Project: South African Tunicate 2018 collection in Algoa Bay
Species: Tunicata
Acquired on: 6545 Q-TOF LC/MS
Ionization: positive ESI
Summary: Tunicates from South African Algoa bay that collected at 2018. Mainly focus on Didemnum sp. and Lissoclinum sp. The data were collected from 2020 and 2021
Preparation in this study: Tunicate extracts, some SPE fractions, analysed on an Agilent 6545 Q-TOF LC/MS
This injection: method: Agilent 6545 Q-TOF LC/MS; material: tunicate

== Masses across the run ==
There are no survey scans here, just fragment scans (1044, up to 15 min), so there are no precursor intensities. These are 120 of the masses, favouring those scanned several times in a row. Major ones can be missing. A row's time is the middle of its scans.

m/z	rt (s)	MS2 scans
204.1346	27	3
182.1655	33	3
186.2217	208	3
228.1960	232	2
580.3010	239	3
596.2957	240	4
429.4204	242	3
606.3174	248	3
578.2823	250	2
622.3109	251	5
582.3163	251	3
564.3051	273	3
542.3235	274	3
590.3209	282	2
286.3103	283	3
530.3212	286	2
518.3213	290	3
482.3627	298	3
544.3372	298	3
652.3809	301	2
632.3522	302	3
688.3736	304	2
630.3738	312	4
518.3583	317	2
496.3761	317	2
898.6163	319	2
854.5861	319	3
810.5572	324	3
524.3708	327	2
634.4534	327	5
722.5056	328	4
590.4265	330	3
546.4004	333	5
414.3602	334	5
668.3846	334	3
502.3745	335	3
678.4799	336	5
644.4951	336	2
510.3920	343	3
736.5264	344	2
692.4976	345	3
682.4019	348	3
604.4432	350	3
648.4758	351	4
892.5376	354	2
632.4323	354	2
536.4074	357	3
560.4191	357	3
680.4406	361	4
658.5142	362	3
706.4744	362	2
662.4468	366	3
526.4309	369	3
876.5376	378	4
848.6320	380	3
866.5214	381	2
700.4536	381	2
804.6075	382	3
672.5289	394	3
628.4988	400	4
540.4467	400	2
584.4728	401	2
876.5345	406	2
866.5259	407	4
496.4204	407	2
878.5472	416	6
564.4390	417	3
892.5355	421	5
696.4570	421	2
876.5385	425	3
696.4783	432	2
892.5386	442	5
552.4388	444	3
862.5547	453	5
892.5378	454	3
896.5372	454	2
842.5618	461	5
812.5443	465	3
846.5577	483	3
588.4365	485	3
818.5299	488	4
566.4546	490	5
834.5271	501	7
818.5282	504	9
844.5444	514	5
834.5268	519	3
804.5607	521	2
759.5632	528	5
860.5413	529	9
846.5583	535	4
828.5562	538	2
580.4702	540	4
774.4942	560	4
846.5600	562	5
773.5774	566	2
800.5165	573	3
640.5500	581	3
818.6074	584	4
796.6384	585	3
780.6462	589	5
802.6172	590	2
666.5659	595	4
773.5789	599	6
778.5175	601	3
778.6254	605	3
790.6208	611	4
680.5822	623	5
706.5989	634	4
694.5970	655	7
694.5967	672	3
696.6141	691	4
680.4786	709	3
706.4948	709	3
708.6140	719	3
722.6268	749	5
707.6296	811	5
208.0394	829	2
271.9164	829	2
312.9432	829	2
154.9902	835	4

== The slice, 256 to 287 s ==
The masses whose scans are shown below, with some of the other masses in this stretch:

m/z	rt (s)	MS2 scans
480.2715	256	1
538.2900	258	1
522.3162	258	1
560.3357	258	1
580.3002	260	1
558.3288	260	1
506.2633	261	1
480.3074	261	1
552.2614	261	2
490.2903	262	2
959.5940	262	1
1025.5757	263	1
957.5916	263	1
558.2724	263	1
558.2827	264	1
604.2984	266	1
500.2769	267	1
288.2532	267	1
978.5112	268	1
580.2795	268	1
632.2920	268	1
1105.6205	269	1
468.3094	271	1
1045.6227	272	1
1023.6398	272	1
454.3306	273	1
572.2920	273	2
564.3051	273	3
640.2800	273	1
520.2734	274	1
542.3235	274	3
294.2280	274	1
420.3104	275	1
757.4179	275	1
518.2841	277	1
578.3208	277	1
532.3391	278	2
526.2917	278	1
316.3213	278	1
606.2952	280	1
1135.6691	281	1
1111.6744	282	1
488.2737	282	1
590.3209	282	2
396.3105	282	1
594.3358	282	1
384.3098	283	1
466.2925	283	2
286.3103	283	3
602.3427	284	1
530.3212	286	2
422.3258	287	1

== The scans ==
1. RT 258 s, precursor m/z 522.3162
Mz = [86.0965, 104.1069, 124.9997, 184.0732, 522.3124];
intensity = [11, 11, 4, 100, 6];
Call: Formula candidates: C23H50NNaO8P+, score 0.54. Top candidate: [M+Na]+ of C23H50NO8P. If C23H50NNaO8P+: assigned product ions: 104.1069 C5H14NO+, 86.0965 C5H12N+.

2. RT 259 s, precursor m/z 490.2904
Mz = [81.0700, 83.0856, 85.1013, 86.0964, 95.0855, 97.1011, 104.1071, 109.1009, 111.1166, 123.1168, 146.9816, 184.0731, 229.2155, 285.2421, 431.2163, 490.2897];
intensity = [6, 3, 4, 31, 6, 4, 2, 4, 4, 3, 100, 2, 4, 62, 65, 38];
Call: Tentatively the lipid LPC 14:0 (C22H46NO7P, [M+Na]+). Estimated probability 0.67.
Peak formulas, by exact mass:
81.0700: C6H9+
86.0964: C5H12N+
95.0855: C7H11+
97.1011: C7H13+
146.9816: C2H5NaO4P+
229.2155: C14H29O2+
285.2421: C17H33O3+
431.2163: C19H37NaO7P+ (loss of C3H9N)
490.2897: C22H46NNaO7P+ (precursor)

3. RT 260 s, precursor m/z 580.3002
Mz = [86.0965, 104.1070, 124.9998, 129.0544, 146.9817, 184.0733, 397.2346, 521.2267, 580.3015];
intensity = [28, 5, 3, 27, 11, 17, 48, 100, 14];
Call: Tentatively the lipid LPC 20:5;O (C28H48NO8P, [M+Na]+). Estimated probability 0.80.
Peak formulas, by exact mass:
86.0965: C5H12N+
104.1070: C5H14NO+
129.0544: C6H9O3+
146.9817: C2H5NaO4P+
521.2267: C25H39NaO8P+ (loss of C3H9N)
580.3015: C28H48NNaO8P+ (precursor)

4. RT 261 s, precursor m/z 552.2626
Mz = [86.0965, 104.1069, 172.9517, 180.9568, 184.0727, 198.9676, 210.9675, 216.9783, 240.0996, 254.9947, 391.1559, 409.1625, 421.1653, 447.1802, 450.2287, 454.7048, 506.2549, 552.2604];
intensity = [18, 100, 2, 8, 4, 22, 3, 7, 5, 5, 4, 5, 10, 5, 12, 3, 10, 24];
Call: Small ions: 104.1069 C5H14NO+, 86.0965 C5H12N+. Possible markers: 104.1069 (choline).

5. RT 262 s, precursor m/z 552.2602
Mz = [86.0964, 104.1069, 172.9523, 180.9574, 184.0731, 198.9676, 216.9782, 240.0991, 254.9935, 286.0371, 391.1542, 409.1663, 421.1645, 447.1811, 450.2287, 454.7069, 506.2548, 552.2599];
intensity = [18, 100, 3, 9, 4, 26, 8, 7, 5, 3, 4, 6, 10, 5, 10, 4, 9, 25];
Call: Small ions: 104.1069 C5H14NO+, 86.0964 C5H12N+. Possible markers: 104.1069 (choline). Formula candidates: C26H43NNaO8S+, score 0.25.

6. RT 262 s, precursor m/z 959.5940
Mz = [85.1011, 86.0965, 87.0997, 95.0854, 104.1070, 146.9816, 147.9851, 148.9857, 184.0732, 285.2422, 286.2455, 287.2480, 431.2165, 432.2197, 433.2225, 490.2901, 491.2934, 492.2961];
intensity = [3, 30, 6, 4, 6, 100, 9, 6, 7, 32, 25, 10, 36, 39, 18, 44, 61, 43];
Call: Small ions: 104.1070 C5H14NO+, 86.0965 C5H12N+.

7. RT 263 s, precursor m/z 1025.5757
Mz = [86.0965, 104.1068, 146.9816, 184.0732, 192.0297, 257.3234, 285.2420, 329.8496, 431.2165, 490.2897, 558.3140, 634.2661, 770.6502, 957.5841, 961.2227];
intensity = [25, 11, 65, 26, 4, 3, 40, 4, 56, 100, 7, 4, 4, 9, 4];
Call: Small ions: 104.1068 C5H14NO+, 86.0965 C5H12N+.

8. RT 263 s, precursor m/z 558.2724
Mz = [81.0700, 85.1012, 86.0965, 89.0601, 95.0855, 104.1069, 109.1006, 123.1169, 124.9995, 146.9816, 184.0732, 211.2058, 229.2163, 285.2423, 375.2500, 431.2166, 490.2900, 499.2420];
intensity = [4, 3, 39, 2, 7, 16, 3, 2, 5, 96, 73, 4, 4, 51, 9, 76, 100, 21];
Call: Small ions: 104.1069 C5H14NO+, 95.0855 C7H11+, 86.0965 C5H12N+. Possible markers: 104.1069 (choline).

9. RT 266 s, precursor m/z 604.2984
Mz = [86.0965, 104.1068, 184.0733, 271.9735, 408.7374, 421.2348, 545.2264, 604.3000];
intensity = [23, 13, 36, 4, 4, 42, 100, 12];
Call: Mass differences fit C3H9N to 545.2264. Small ions: 104.1068 C5H14NO+, 86.0965 C5H12N+.

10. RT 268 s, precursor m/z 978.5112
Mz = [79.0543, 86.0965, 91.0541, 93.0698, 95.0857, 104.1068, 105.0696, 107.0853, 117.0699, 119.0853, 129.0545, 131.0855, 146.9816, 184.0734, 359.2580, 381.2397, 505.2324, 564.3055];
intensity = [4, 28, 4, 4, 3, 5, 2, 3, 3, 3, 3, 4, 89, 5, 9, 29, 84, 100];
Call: Small ions: 104.1068 C5H14NO+, 86.0965 C5H12N+.

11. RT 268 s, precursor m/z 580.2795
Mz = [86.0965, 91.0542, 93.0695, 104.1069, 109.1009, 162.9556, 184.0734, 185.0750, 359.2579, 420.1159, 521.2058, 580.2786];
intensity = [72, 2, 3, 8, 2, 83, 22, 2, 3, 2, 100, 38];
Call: Tentatively the lipid LPC 20:5 (C28H48NO7P, [M+K]+). Estimated probability 0.55.
Peak formulas, by exact mass:
86.0965: C5H12N+
104.1069: C5H14NO+
162.9556: C2H5KO4P+
521.2058: C25H39KO7P+ (loss of C3H9N)
580.2786: C28H48KNO7P+ (precursor)

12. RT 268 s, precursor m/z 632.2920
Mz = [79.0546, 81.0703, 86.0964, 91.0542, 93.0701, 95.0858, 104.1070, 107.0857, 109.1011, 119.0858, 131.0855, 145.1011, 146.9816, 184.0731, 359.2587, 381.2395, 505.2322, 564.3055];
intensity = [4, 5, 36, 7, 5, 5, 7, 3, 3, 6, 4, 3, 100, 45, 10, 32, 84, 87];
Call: Small ions: 119.0858 C9H11+, 104.1070 C5H14NO+, 91.0542 C7H7+, 86.0964 C5H12N+, 81.0703 C6H9+.

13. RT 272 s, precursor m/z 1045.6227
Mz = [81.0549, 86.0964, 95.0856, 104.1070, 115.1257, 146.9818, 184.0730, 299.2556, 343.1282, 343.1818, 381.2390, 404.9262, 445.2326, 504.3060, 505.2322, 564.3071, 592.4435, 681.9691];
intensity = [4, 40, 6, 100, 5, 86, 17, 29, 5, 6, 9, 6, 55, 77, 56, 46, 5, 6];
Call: Small ions: 104.1070 C5H14NO+, 95.0856 C7H11+, 86.0964 C5H12N+. Possible markers: 104.1070 (choline).

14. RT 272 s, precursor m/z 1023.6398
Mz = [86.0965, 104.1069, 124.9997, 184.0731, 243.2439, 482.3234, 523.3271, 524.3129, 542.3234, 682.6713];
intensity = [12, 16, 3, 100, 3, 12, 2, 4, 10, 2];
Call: Small ions: 104.1069 C5H14NO+, 86.0965 C5H12N+. Possible markers: 104.1069 (choline).

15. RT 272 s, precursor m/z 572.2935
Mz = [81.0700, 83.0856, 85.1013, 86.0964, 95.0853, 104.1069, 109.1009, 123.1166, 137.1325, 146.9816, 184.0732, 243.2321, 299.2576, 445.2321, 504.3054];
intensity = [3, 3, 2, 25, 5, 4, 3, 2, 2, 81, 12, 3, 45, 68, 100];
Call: Ion formula probably C25H42N5O10+. The call may need more than this one scan.

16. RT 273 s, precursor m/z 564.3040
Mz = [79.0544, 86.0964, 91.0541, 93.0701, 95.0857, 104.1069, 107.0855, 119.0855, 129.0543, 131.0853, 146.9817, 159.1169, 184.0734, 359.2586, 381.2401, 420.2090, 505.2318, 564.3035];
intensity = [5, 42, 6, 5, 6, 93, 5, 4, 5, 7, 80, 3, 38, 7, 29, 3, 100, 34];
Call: Probably LPC 20:5, C28H48NO7P, as [M+Na]+. Estimated probability 0.78.
Peak formulas, by exact mass:
79.0544: C6H7+
86.0964: C5H12N+
91.0541: C7H7+
93.0701: C7H9+
95.0857: C7H11+
104.1069: C5H14NO+
107.0855: C8H11+
129.0543: C6H9O3+
131.0853: C10H11+
146.9817: C2H5NaO4P+
359.2586: C23H35O3+
505.2318: C25H39NaO7P+ (loss of C3H9N)
564.3035: C28H48NNaO7P+ (precursor)

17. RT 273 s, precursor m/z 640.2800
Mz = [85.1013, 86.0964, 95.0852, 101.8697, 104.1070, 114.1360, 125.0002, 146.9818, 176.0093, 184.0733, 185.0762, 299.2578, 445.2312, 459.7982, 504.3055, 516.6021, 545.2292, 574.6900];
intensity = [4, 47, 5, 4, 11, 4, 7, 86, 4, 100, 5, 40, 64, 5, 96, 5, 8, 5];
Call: Small ions: 104.1070 C5H14NO+, 86.0964 C5H12N+.

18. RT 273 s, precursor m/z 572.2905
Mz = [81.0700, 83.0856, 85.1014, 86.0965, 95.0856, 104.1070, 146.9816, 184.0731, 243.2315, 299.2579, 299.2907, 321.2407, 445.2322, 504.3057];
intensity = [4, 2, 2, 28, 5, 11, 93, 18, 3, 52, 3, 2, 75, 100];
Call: Ion formula probably C25H42N5O10+. The call may need more than this one scan.

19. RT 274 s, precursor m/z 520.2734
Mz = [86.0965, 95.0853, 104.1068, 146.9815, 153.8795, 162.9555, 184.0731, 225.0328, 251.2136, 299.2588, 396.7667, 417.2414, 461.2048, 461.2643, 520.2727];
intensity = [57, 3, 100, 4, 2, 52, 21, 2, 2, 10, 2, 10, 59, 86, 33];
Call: Small ions: 104.1068 C5H14NO+, 86.0965 C5H12N+. Possible markers: 104.1068 (choline).

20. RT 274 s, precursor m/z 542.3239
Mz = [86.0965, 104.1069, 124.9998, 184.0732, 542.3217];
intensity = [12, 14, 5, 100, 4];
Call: Appears at about the same time as scan 16, and the two masses fit one molecule, C28H48NO7P, as [M+Na]+ there and [M+H]+ here. [M+H]+ of LPC 20:5, C28H48NO7P (rule-based lipid annotation). The chain is known only by its carbons and double bonds.
Peak formulas, by exact mass:
86.0965: C5H12N+
104.1069: C5H14NO+
124.9998: C2H6O4P+
542.3217: C28H49NO7P+ (precursor)

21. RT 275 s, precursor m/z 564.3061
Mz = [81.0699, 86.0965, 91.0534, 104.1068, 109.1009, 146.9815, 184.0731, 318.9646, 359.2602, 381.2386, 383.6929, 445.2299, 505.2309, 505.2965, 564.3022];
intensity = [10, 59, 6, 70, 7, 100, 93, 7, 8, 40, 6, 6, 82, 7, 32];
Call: The ion is C28H48NNaO7P+. Estimated probability 0.98. Likely class: Glycerophospholipids.
Peak formulas, by exact mass:
81.0699: C6H9+
86.0965: C5H12N+
91.0534: C7H7+
104.1068: C5H14NO+
109.1009: C8H13+
146.9815: C2H5NaO4P+
505.2309: C25H39NaO7P+ (loss of C3H9N)
564.3022: C28H48NNaO7P+ (precursor)

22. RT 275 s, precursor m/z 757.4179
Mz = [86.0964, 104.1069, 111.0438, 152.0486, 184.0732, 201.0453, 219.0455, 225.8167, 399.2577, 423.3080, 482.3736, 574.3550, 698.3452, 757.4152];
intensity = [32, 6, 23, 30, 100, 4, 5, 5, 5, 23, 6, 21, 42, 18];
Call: Mass differences fit C3H9N to 698.3452. Small ions: 111.0438 C6H7O2+, 104.1069 C5H14NO+, 86.0964 C5H12N+.

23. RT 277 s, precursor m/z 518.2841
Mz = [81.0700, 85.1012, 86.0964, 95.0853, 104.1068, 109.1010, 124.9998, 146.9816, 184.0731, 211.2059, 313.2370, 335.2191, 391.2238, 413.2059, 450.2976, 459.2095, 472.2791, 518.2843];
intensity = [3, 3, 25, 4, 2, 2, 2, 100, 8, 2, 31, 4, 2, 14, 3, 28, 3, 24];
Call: Ion formula probably C23H46NNaO8P+. Estimated probability 0.70. Likely class: Glycerophospholipids.
Structure candidates, most likely first:
0.14 CCCCCCCCCCCCCC(=O)OCC(COP(=O)([O-])OCC[N+](C)(C)C)OC=O as [M+Na]+ (in silico)
0.05 CCCCCCCCCCCCCC(=O)OC(COC=O)COP(=O)(O)OCC[N+](C)(C)C as [M+Na]+
0.81 other
Peak formulas, by exact mass:
86.0964: C5H12N+
95.0853: C7H11+
146.9816: C2H5NaO4P+
313.2370: C18H33O4+
335.2191: C18H32NaO4+
413.2059: C19H35NaO6P+
518.2843: C23H46NNaO8P+ (precursor)

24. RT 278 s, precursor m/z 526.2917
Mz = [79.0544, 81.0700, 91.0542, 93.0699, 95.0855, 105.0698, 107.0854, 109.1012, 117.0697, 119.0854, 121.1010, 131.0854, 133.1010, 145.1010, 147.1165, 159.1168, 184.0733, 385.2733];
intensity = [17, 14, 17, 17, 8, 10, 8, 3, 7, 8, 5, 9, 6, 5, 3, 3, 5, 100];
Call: The ion is C27H45NO7P+. Estimated probability 1.00. Likely class: Glycerophospholipids.
Peak formulas, by exact mass:
79.0544: C6H7+
81.0700: C6H9+
91.0542: C7H7+
93.0699: C7H9+
95.0855: C7H11+
105.0698: C8H9+
107.0854: C8H11+
117.0697: C9H9+
119.0854: C9H11+
121.1010: C9H13+
131.0854: C10H11+
133.1010: C10H13+
145.1010: C11H13+
385.2733: C25H37O3+

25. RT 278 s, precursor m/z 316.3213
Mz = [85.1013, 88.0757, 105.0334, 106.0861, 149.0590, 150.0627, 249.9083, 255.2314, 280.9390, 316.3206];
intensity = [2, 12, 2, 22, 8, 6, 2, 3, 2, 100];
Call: The ion is C19H42NO2+. Estimated probability 0.99.
Peak formulas, by exact mass:
85.1013: C6H13+
316.3206: C19H42NO2+ (precursor)

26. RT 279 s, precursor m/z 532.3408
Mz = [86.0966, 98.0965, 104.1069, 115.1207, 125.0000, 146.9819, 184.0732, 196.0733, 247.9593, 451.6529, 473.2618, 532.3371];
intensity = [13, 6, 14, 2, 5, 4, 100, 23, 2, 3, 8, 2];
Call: Small ions: 104.1069 C5H14NO+, 98.0965 C6H12N+, 86.0966 C5H12N+.

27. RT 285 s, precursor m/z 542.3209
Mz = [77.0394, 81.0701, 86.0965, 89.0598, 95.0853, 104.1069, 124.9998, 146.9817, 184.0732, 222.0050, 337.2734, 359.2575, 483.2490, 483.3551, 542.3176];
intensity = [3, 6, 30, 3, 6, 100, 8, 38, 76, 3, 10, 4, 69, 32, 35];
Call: This mass peaks at the same time as that of scan 16, and the two masses fit one molecule, C28H48NO7P, as [M+Na]+ there and [M+H]+ here. From this scan alone: Ion C26H50NNaO7P+, likely [M+Na]+ of C26H50NO7P; structure open. Estimated probability 0.94. Likely class: Glycerophospholipids.
Peak formulas, by exact mass:
81.0701: C6H9+
86.0965: C5H12N+
95.0853: C7H11+
104.1069: C5H14NO+
146.9817: C2H5NaO4P+
337.2734: C21H37O3+
483.2490: C23H41NaO7P+ (loss of C3H9N)
542.3176: C26H50NNaO7P+ (precursor)

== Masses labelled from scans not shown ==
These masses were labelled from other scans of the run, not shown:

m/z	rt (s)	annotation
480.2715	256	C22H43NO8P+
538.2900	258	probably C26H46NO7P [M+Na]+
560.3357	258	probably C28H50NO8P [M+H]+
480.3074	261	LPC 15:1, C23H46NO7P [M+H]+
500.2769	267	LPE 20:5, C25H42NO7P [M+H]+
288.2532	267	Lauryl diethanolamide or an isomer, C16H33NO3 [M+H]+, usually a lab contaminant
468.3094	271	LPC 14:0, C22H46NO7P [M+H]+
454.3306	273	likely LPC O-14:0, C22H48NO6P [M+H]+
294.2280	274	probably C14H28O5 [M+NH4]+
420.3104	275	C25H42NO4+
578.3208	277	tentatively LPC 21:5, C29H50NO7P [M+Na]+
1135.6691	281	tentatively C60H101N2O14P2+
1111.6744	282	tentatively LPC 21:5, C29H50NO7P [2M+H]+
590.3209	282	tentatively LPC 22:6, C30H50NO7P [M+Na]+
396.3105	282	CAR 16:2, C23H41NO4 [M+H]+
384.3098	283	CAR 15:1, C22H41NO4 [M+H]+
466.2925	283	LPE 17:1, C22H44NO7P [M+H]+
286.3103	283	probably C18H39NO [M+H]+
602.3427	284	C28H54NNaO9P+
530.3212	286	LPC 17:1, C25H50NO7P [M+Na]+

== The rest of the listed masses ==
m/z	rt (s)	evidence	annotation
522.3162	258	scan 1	no label
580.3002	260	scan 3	tentatively LPC 20:5;O, C28H48NO8P [M+Na]+
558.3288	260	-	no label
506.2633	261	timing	probably [M+K]+ of the molecule that gives 490.2903 (tentatively LPC 14:0)
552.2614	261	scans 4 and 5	no label
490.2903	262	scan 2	tentatively LPC 14:0, C22H46NO7P [M+Na]+
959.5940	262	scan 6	no label
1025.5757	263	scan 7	no label
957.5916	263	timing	probably [2M+Na]+ of the molecule that gives 490.2903 (tentatively LPC 14:0)
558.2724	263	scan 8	no label
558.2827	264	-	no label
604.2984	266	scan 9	no label
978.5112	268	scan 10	no label
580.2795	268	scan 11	tentatively LPC 20:5, C28H48NO7P [M+K]+
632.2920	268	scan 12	no label
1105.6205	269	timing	probably [2M+Na]+ of the molecule that gives 580.2795 (tentatively LPC 20:5)
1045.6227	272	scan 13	no label
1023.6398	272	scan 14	no label
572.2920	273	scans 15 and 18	tentatively C25H42N5O10+
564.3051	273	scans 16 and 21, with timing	probably [M+Na]+ of the molecule that gives 542.3235 (LPC 20:5)
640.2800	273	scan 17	no label
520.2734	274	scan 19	no label
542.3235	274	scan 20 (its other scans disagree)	LPC 20:5, C28H48NO7P [M+H]+
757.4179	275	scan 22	no label
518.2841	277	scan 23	tentatively C23H46NNaO8P+
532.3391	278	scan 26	no label
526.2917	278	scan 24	C27H45NO7P+
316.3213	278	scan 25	C19H42NO2+
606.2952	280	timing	probably [M+K]+ of the molecule that gives 590.3209 (tentatively LPC 22:6)
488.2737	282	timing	probably [M+Na]+ of the molecule that gives 466.2925 (LPE 17:1)
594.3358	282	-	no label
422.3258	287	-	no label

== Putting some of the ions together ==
- At 262 s, 3 masses probably come from one molecule, tentatively LPC 14:0 (C22H46NO7P): 490.2903 [M+Na]+, 506.2633 [M+K]+ and 957.5916 [2M+Na]+.
- At 268 s, 2 masses probably come from one molecule, tentatively LPC 20:5 (C28H48NO7P): 580.2795 [M+K]+ and 1105.6205 [2M+Na]+.
- At 274 s, 2 masses probably come from one molecule, LPC 20:5 (C28H48NO7P): 542.3235 [M+H]+ and 564.3051 [M+Na]+.
- At 282 s, 2 masses probably come from one molecule, tentatively LPC 22:6 (C30H50NO7P): 590.3209 [M+Na]+ and 606.2952 [M+K]+.
- At 283 s, 2 masses probably come from one molecule, LPE 17:1 (C22H44NO7P): 466.2925 [M+H]+ and 488.2737 [M+Na]+.